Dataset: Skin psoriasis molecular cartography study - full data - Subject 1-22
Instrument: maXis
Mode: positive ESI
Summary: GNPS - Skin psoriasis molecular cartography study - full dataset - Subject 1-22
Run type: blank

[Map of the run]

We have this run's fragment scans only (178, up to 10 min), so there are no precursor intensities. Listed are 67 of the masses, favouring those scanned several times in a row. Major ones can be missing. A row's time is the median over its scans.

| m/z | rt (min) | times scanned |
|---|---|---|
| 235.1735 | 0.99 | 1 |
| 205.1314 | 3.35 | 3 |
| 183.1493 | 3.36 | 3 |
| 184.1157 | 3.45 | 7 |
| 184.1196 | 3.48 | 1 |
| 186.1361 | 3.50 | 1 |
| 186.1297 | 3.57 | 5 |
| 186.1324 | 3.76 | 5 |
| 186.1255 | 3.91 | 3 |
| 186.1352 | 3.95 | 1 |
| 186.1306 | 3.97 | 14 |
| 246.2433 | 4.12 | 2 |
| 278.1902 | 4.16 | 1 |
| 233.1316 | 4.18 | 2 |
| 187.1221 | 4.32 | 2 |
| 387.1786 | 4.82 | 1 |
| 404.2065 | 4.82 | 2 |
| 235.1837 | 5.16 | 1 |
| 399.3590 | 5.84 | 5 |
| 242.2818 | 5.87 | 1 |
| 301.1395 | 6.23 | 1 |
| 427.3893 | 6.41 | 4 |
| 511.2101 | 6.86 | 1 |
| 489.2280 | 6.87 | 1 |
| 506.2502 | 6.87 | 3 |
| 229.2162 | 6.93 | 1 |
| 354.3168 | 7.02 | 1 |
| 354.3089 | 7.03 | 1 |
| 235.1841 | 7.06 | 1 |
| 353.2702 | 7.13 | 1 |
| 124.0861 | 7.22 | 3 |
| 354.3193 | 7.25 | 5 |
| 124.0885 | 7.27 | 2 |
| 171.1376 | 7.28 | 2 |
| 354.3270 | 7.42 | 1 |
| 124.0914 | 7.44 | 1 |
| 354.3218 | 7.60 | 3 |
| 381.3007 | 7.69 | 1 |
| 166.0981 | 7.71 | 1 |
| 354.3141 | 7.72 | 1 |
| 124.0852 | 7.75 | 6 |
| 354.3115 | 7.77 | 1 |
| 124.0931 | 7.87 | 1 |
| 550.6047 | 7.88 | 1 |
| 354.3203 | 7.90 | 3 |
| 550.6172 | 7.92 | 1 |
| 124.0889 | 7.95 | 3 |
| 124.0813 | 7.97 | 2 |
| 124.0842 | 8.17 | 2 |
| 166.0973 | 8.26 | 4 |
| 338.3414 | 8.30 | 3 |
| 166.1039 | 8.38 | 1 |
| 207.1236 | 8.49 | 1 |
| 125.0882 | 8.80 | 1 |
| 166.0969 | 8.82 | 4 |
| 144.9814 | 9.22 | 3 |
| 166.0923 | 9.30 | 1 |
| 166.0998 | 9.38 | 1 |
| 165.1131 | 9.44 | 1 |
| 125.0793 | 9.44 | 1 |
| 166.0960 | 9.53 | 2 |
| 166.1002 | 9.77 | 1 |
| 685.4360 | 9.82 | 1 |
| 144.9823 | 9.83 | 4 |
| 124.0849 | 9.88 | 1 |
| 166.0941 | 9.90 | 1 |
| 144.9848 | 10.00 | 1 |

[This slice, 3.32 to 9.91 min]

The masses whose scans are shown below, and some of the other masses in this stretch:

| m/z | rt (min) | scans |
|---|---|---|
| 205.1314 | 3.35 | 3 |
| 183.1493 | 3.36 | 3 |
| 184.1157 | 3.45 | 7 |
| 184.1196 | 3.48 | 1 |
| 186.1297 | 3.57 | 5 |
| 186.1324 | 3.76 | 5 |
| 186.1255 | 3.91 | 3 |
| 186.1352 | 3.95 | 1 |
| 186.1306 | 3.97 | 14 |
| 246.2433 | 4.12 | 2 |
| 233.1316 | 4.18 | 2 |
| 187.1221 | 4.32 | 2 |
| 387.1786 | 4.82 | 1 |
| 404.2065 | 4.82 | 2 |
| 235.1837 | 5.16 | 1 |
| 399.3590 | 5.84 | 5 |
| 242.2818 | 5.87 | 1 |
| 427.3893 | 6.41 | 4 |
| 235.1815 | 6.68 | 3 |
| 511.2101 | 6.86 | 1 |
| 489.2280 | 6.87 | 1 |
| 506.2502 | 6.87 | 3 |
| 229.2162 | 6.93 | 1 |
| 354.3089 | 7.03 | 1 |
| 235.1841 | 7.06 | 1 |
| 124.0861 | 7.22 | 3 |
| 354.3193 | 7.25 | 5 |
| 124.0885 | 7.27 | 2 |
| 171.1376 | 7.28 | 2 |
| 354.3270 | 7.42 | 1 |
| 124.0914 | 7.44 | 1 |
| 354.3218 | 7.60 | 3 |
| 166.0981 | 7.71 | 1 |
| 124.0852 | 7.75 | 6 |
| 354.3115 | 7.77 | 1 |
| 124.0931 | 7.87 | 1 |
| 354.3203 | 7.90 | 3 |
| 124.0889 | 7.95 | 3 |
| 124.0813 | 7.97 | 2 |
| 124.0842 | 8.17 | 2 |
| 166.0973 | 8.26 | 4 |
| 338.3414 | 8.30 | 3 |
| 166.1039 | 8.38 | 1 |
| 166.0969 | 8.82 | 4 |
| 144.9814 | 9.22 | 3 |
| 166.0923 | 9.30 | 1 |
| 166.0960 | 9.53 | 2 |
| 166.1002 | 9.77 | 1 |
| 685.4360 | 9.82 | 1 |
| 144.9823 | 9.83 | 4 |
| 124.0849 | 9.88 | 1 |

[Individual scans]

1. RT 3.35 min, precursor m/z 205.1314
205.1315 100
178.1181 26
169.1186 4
Composition C10H18N2NaO+; not identified further. This scan alone may not settle the call.

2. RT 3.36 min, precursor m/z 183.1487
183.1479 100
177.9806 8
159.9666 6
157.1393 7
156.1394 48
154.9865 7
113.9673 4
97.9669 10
Likely formula C10H18N2O ([M+H]+, ion C10H19N2O+). This scan alone may not settle the call.
Assigned peaks:
  183.1479 precursor
  156.1394 C9H18NO+

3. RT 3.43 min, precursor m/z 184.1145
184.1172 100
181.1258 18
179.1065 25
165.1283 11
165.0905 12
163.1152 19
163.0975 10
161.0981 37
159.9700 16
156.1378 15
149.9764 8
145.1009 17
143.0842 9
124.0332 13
Unassigned.

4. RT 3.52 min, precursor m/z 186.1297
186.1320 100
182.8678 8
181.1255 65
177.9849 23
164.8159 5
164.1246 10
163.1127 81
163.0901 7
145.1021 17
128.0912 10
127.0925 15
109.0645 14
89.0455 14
Small ions: 145.1021 C11H13+.

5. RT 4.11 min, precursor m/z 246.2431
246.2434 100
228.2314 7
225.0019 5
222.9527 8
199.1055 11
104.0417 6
Ion formula probably C14H32NO2+.

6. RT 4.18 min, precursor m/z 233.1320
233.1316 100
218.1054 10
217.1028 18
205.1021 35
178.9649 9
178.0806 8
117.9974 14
Ion formula probably C18H17+.

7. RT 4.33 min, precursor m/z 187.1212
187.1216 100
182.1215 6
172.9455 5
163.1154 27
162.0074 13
Ion formula probably C10H16N2Na+. Another ion of the same compound would help confirm this.

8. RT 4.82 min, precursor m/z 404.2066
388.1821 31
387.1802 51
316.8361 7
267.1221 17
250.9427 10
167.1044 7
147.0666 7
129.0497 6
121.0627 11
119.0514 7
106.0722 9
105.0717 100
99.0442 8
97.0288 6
Ion formula probably C22H30NO6+. This scan alone may not settle the call. Some main peaks are unassigned, so the spectrum may be mixed.

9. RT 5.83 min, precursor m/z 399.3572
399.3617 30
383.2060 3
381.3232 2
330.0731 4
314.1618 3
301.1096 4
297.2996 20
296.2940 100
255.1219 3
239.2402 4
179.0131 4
[M+H]+ of C23H46N2O3; probably pendecamaine, CCCCCCCCCCCCCCCC(=O)NCCC[N+](C)(C)CC(=O)[O-] or a near isomer. Class: Carboxylic acids and derivatives.
Assigned peaks:
  399.3617 precursor
  296.2940 C19H38NO+

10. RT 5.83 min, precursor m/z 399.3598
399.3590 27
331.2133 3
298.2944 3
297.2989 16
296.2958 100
[M+H]+ of C23H46N2O3; probably pendecamaine, CCCCCCCCCCCCCCCC(=O)NCCC[N+](C)(C)CC(=O)[O-] or a near isomer. This scan alone may not settle the call.
Assigned peaks:
  399.3590 precursor
  296.2958 C19H38NO+

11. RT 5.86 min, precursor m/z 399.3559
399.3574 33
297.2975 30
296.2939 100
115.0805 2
[M+H]+ of C23H46N2O3; probably pendecamaine, CCCCCCCCCCCCCCCC(=O)NCCC[N+](C)(C)CC(=O)[O-] or a near isomer. Class: Carboxylic acids and derivatives.
Assigned peaks:
  399.3574 precursor
  296.2939 C19H38NO+

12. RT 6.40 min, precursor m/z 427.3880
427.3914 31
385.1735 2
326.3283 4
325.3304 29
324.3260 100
[M+H]+ of C25H50N2O3; a weak lead is carboxymethyl-dimethyl-[3-(octadecanoylamino)propyl]azanium, CCCCCCCCCCCCCCCCCC(=O)NCCC[N+](C)(C)CC(=O)[O-] or something close to it. This scan alone may not settle the call.
Assigned peaks:
  427.3914 precursor
  324.3260 C21H42NO+

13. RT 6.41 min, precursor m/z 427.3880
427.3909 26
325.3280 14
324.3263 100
[M+H]+ of C25H50N2O3; a weak lead is carboxymethyl-dimethyl-[3-(octadecanoylamino)propyl]azanium, CCCCCCCCCCCCCCCCCC(=O)NCCC[N+](C)(C)CC(=O)[O-] or something close to it.
Assigned peaks:
  427.3909 precursor
  324.3263 C21H42NO+

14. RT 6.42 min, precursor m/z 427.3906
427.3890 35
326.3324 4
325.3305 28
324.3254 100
[M+H]+ of C25H50N2O3; a weak lead is carboxymethyl-dimethyl-[3-(octadecanoylamino)propyl]azanium, CCCCCCCCCCCCCCCCCC(=O)NCCC[N+](C)(C)CC(=O)[O-] or something close to it.
Assigned peaks:
  324.3254 C21H42NO+

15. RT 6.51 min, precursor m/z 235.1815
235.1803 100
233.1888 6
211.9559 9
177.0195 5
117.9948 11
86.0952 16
Ion formula probably C14H23N2O+.

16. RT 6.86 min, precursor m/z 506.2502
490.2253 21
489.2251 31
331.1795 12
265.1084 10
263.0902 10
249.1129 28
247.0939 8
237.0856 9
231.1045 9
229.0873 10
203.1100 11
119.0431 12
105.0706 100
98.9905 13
Composition C30H36NO6+; not identified further. This scan alone may not settle the call.
Assigned peaks:
  490.2253 C29H32NO6+
  489.2251 C30H33O6+
  331.1795 C19H25NO4+•
  265.1084 C14H17O5+
  263.0902 C14H15O5+
  249.1129 C14H17O4+
  229.0873 C14H13O3+
  105.0706 C8H9+

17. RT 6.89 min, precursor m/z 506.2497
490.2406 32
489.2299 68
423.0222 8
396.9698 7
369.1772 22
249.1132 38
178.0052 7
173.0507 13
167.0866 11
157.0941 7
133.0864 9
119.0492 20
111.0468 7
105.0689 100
Likely formula C30H32O6 ([M+NH4]+, ion C30H36NO6+).
Structure candidates for C30H32O6 [M+NH4]+, most likely first:
  Cc1ccc(C2OCC(C3OC(c4ccc(C)cc4)OC4COC(c5ccc(C)cc5)OC43)O2)cc1 0.21
  other 0.79
Assigned peaks:
  489.2299 C30H33O6+
  249.1132 C14H17O4+
  167.0866 C13H11+
  119.0492 C8H7O+
  105.0689 C8H9+

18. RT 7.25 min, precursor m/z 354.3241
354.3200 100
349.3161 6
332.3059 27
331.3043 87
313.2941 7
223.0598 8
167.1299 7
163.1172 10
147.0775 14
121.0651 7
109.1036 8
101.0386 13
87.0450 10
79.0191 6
Small ions: 101.0386 C8H5+, 87.0450 C4H7O2+.

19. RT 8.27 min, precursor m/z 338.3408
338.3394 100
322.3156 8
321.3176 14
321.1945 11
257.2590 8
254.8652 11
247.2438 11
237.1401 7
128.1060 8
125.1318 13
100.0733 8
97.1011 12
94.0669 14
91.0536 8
Likely formula C22H43NO ([M+H]+, ion C22H44NO+).

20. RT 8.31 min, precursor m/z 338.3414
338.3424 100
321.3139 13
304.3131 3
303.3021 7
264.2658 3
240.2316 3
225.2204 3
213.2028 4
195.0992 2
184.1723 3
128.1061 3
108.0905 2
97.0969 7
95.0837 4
Likely formula C22H43NO ([M+H]+, ion C22H44NO+).

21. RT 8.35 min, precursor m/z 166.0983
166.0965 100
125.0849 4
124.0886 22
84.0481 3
Ion formula probably C8H12N3O+. This scan alone may not settle the call.

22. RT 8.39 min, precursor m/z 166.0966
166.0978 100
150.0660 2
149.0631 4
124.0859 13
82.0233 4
Likely formula C8H11N3O ([M+H]+, ion C8H12N3O+). This scan alone may not settle the call.
Structure candidates for C8H11N3O [M+H]+, most likely first:
  CC(=O)Nc1cc(C)cc(N)n1 (in silico) 0.08
  N'-(3-acetyl-1H-pyrrol-2-yl)ethanimidamide, CC(=O)c1cc[nH]c1N=C(C)N 0.03
  other 0.89
Assigned peaks:
  166.0978 precursor
  150.0660 C7H8N3O+
  124.0859 C6H10N3+

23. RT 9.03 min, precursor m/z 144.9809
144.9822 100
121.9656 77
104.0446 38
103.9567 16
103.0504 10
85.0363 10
Ion formula probably C2H7ClO3P+. This scan alone may not settle the call. Some main peaks are unassigned, so the spectrum may be mixed.

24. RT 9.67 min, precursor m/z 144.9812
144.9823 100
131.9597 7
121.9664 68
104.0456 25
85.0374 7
Ion formula probably C2H7ClO3P+. This scan alone may not settle the call.

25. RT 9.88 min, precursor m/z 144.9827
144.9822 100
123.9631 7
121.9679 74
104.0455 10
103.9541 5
Ion formula probably C5H2N2NaS+. This scan alone may not settle the call.

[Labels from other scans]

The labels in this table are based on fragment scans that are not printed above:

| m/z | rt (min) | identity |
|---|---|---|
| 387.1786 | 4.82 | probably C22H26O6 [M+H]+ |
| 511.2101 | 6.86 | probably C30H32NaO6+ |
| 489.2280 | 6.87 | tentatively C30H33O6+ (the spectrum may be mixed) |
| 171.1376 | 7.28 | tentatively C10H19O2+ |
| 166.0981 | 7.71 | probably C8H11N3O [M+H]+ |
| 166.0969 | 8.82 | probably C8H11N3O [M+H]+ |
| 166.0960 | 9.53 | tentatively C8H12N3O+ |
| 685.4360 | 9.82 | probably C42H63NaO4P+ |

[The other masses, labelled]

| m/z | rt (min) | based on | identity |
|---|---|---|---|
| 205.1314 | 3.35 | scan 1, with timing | probably [M+Na]+ of the molecule that gives 183.1493 (C10H18N2O) |
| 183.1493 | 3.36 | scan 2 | probably C10H18N2O [M+H]+ |
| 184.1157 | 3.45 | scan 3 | unassigned |
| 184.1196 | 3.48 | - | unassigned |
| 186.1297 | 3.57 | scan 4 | unassigned |
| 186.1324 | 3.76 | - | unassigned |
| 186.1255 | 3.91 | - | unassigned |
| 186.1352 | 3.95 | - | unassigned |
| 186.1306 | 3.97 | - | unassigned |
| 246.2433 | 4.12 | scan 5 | tentatively C14H32NO2+ |
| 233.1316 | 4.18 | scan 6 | tentatively C18H17+ |
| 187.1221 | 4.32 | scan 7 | tentatively C10H16N2Na+ |
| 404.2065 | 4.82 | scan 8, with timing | probably [M+NH4]+ of the molecule that gives 387.1786 (C22H26O6) |
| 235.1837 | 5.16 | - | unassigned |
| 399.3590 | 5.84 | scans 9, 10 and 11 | likely pendecamaine or an isomer, C23H46N2O3 [M+H]+, usually a lab contaminant |
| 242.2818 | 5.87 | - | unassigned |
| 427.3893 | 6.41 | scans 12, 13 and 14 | tentatively carboxymethyl-dimethyl-[3-(octadecanoylamino)propyl]azanium or an isomer, C25H50N2O3 [M+H]+, usually a lab contaminant |
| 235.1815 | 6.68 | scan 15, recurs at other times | tentatively C14H23N2O+ (perhaps background, or a peak's tail) |
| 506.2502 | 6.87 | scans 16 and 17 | probably C30H32O6 [M+NH4]+ |
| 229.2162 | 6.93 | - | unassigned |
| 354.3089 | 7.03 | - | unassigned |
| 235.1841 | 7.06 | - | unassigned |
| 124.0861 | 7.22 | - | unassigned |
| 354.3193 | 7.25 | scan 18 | unassigned |
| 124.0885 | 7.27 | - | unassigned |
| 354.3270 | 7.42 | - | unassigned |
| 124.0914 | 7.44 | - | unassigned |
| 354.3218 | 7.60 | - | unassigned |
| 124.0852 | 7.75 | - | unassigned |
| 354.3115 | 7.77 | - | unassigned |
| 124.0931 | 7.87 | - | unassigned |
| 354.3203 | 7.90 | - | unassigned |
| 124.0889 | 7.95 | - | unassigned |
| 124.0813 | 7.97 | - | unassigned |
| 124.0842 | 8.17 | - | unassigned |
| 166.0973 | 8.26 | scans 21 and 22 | probably C8H11N3O [M+H]+ |
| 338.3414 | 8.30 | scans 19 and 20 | probably C22H43NO [M+H]+ |
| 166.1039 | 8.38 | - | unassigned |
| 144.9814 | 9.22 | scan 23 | tentatively C2H7ClO3P+ (the spectrum may be mixed) |
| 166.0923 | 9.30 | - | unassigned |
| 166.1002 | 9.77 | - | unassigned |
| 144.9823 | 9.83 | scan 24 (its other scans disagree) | tentatively C2H7ClO3P+ |
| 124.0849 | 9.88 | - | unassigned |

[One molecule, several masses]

- At 3.36 min, 2 masses probably come from one molecule, C10H18N2O: 183.1493 [M+H]+ and 205.1314 [M+Na]+.
- At 4.82 min, 2 masses probably come from one molecule, C22H26O6: 387.1786 [M+H]+ and 404.2065 [M+NH4]+.